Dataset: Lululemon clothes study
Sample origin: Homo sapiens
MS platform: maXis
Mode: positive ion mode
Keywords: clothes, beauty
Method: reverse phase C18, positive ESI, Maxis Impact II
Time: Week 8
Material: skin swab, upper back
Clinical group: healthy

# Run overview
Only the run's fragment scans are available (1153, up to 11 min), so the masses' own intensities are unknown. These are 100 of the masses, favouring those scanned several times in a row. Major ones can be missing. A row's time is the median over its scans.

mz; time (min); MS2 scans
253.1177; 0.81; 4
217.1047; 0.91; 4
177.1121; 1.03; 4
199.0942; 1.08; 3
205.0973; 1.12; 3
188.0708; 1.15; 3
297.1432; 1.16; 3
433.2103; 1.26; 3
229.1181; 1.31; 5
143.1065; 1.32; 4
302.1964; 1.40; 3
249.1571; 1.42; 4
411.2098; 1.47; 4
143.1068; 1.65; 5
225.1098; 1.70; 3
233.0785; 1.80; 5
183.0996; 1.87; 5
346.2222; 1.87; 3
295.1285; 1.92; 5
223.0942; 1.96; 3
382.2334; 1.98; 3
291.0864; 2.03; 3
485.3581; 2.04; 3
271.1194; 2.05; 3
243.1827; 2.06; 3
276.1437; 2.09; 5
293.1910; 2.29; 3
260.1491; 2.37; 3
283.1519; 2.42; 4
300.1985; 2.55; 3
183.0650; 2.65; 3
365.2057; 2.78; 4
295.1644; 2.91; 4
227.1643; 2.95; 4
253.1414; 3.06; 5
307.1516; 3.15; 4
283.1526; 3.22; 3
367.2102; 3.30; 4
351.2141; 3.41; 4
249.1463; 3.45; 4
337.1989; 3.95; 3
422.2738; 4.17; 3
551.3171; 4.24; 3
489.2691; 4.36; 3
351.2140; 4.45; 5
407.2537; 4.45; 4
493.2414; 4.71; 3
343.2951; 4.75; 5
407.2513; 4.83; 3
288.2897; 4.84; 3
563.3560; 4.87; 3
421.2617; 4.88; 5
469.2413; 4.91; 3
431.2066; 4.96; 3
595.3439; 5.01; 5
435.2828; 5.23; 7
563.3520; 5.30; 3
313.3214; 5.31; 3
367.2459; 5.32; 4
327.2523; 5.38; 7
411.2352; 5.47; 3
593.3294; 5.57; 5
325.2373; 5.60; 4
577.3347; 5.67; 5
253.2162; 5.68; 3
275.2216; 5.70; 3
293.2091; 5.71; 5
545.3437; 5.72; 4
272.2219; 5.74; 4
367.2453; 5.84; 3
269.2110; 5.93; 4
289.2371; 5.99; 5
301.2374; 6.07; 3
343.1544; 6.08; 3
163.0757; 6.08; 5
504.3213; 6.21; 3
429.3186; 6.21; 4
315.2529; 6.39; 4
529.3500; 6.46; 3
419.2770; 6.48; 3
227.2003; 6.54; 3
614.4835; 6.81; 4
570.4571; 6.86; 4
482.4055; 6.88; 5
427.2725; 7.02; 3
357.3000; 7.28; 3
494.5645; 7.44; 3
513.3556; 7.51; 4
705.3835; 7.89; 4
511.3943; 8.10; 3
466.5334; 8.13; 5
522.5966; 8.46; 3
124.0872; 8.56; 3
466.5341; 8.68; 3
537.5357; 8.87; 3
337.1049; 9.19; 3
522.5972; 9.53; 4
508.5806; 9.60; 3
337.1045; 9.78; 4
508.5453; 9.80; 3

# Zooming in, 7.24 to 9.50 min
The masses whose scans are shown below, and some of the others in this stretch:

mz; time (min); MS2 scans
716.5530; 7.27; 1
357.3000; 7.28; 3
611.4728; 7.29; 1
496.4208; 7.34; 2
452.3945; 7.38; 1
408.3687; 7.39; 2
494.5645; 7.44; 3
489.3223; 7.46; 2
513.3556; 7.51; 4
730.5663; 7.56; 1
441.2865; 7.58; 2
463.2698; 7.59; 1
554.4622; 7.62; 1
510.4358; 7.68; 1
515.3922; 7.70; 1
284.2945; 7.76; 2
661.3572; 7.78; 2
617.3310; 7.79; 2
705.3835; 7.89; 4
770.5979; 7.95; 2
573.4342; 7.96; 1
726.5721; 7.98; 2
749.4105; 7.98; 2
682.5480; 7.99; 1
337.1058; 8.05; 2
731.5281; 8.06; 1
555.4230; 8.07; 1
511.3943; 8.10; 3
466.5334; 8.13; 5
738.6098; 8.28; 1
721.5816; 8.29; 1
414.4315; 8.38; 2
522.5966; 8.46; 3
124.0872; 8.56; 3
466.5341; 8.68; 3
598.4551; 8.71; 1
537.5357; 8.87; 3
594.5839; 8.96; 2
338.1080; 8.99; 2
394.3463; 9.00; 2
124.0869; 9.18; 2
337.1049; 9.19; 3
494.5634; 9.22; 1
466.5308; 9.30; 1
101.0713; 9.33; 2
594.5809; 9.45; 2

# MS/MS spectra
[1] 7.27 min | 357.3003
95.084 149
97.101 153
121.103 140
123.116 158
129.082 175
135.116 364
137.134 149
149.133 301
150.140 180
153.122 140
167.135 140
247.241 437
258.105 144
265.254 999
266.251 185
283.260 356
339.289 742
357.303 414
The ion is C21H41O4+. (p = 1.00).
Peaks:
- 357.303 C21H41O4+ precursor
- 339.289 C21H39O3+
- 283.260 C18H35O2+
- 265.254 C18H33O+
- 247.241 C18H31+
- 149.133 C11H17+
- 135.116 C10H15+
- 123.116 C9H15+
- 121.103 C9H13+
- 97.101 C7H13+
- 95.084 C7H11+

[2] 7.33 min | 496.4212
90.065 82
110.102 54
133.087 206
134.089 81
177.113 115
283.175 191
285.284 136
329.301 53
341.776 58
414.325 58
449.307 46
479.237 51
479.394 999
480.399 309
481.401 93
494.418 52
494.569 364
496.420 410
C26H58NO7+; most likely C26H54O7 as [M+NH4]+. No structure assigned. A better scan would help confirm this. (p = 0.70).
Peaks:
- 496.420 C26H58NO7+ precursor
- 479.394 C26H55O7+
- 283.175 C12H27O7+
Candidates for C26H54O7 [M+NH4]+, with the chance of each:
- 3,6,9,12,15,18-Hexaoxadotriacontan-1-ol, CCCCCCCCCCCCCCOCCOCCOCCOCCOCCOCCO (30%)
- none of these (70%)

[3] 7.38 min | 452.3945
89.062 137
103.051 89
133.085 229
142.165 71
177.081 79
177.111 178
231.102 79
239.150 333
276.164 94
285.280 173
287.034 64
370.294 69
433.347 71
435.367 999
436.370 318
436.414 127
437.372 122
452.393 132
C24H54NO6+; most likely C24H50O6 as [M+NH4]+. No structure assigned. (p = 0.91). Class: Organooxygen compounds.
Peaks:
- 452.393 C24H54NO6+ precursor
- 435.367 C24H51O6+
- 239.150 C10H23O6+
Candidates for C24H50O6 [M+NH4]+, with the chance of each:
- CCCCCCCCCCCCCCOCCOCCOCCOCCOCCO (52%)
- none of these (48%)

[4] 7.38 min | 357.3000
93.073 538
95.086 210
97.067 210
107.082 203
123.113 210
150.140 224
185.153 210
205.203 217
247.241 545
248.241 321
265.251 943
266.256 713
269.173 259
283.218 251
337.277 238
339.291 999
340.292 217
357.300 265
C21H41O4+; most likely C21H40O4 as [M+H]+. No structure assigned. Much of the strong signal is not assigned to this ion.

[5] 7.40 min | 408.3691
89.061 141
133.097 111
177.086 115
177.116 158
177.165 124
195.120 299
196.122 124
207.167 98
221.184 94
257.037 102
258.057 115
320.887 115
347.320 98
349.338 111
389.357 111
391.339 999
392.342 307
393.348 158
Ion formula probably C22H50NO5+. This ion alone may not settle the call.

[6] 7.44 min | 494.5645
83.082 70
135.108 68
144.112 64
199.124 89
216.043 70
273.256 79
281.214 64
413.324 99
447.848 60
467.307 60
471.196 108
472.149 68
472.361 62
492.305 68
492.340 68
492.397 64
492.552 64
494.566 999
Ion formula probably C34H72N+. A better scan would help confirm this.

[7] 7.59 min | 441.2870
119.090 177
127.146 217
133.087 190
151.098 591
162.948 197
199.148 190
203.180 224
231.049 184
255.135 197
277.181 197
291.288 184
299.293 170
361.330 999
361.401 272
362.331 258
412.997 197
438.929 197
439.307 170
[M+H]+ of C21H44O7S; a weak lead is 2-[2-(2-pentadecoxyethoxy)ethoxy]ethyl hydrogen sulfate, CCCCCCCCCCCCCCCOCCOCCOCCOS(=O)(=O)O or something close to it.

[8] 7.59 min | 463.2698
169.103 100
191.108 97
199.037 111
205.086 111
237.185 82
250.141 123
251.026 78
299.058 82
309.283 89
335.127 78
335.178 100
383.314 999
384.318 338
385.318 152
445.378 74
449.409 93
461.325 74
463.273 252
Appears at about the same time as scan 7, and the two masses fit one molecule, C21H44O7S, as [M+H]+ there and [M+Na]+ here. That would make the ion C21H44NaO7S+.
Peaks:
- 463.273 C21H44NaO7S+ precursor
- 383.314 C21H44NaO4+
- 191.108 C12H15O2+
Candidates for C21H44O7S [M+Na]+, with the chance of each:
- 2-[2-(2-pentadecoxyethoxy)ethoxy]ethyl hydrogen sulfate, CCCCCCCCCCCCCCCOCCOCCOCCOS(=O)(=O)O (38%)
- none of these (62%)

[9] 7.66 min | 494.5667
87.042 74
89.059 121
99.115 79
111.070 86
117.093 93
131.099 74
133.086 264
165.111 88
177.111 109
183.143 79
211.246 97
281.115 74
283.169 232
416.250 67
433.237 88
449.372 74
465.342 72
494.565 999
Ion formula probably C34H72N+. A better scan would help confirm this.

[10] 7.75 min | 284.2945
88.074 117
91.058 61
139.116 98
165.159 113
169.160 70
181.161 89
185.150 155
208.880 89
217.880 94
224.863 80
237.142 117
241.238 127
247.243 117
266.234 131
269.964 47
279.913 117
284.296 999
Ion formula probably C18H38NO+.

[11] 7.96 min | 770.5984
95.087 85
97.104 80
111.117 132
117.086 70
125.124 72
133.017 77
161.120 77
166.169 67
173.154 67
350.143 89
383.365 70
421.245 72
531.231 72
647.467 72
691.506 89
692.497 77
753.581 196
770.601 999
Low-mass fragments fit 111.117 C8H15+, 95.087 C7H11+.

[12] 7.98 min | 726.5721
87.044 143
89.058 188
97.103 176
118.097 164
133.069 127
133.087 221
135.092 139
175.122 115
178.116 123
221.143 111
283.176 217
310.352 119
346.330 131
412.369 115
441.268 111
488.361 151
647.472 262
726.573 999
Ion formula probably C38H80NO11+. A better scan would help confirm this.

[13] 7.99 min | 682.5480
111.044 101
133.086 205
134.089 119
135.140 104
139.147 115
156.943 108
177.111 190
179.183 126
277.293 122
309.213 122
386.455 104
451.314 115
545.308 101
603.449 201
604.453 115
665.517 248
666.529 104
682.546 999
Ion formula probably C36H76NO10+. This ion alone may not settle the call.

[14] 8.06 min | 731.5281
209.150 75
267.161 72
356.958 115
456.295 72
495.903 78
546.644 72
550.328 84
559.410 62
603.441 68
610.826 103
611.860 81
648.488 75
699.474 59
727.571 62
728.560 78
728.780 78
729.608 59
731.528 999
Ion formula probably C38H76NaO11+. This ion alone may not settle the call.

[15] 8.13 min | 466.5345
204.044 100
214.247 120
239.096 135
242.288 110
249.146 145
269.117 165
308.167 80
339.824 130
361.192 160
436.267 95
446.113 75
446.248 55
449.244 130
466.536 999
Ion formula probably C32H68N+. A better scan would help confirm this.

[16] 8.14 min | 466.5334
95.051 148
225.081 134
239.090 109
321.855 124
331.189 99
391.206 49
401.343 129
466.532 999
Ion formula probably C32H68N+. A better scan would help confirm this.

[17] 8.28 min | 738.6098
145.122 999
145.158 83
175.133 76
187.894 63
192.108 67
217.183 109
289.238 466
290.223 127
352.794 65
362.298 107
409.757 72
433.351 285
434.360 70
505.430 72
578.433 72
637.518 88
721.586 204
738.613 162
Precursor loses NH3 to 721.586. Low-mass fragments fit 145.158 C9H21O+.

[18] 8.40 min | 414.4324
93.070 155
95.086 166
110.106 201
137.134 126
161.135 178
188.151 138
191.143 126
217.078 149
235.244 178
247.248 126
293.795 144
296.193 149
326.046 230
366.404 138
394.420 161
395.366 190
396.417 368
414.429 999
Ion formula probably C26H56NO2+. A better scan would help confirm this.

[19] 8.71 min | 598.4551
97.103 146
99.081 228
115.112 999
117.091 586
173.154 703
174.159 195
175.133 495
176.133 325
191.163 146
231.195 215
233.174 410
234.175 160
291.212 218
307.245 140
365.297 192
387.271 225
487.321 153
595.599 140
C30H64NO10+; most likely C30H60O10 as [M+NH4]+. No structure assigned. A better scan would help confirm this. (p = 0.70).
Peaks:
- 291.212 C22H27+
- 233.174 C12H25O4+
- 231.195 C13H27O3+
- 191.163 C10H23O3+
- 175.133 C9H19O3+
- 173.154 C10H21O2+
- 117.091 C6H13O2+
- 115.112 C7H15O+
- 99.081 C6H11O+

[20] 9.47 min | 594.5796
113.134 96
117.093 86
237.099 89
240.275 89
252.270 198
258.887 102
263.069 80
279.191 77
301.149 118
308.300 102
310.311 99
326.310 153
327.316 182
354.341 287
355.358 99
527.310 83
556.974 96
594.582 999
Low-mass fragments fit 113.134 C8H17+. Candidate ion formulas, none certain: C38H76NO3+ 0.36.

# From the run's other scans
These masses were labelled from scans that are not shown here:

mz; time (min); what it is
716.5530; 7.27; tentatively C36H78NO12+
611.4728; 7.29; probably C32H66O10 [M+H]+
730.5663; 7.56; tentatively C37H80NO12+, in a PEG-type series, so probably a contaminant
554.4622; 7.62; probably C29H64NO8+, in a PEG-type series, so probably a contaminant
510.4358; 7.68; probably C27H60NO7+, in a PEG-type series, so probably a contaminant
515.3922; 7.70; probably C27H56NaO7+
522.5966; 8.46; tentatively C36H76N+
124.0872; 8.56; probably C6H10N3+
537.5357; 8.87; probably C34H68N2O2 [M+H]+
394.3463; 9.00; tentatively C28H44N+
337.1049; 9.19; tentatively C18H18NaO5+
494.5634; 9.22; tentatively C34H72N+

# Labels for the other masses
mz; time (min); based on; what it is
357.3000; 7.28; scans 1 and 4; probably C21H40O4 [M+H]+ (the spectrum may be mixed)
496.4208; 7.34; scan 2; probably C26H54O7 [M+NH4]+
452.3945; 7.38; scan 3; probably C24H50O6 [M+NH4]+
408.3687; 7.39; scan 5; tentatively C22H50NO5+
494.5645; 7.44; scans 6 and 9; tentatively C34H72N+
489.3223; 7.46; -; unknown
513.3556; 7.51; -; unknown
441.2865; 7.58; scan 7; tentatively 2-[2-(2-pentadecoxyethoxy)ethoxy]ethyl hydrogen sulfate or an isomer, C21H44O7S [M+H]+, usually a lab contaminant
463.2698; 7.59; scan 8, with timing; probably [M+Na]+ of the molecule that gives 441.2865 (C21H44O7S), usually a lab contaminant
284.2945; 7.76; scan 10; tentatively C18H38NO+
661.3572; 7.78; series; likely an ethoxylated polymer, in a series with steps of C2H4O
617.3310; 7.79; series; likely an ethoxylated polymer, in a series with steps of C2H4O
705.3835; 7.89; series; likely an ethoxylated polymer, in a series with steps of C2H4O
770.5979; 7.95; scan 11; unknown
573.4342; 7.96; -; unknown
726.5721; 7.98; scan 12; tentatively C38H80NO11+
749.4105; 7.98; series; likely an ethoxylated polymer, in a series with steps of C2H4O
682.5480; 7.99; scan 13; tentatively C36H76NO10+
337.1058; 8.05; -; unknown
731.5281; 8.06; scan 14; tentatively C38H76NaO11+
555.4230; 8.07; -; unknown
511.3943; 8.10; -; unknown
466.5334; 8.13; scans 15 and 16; tentatively C32H68N+
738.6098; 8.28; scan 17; unknown
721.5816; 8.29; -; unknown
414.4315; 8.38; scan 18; tentatively C26H56NO2+
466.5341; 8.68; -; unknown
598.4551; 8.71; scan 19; probably C30H60O10 [M+NH4]+
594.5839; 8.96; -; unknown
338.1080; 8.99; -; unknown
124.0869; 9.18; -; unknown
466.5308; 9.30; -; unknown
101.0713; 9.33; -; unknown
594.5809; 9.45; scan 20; unknown

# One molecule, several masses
- At 7.58 min, 2 masses probably come from one molecule, tentatively 2-[2-(2-pentadecoxyethoxy)ethoxy]ethyl hydrogen sulfate or an isomer (C21H44O7S), usually a lab contaminant: 441.2865 [M+H]+ and 463.2698 [M+Na]+.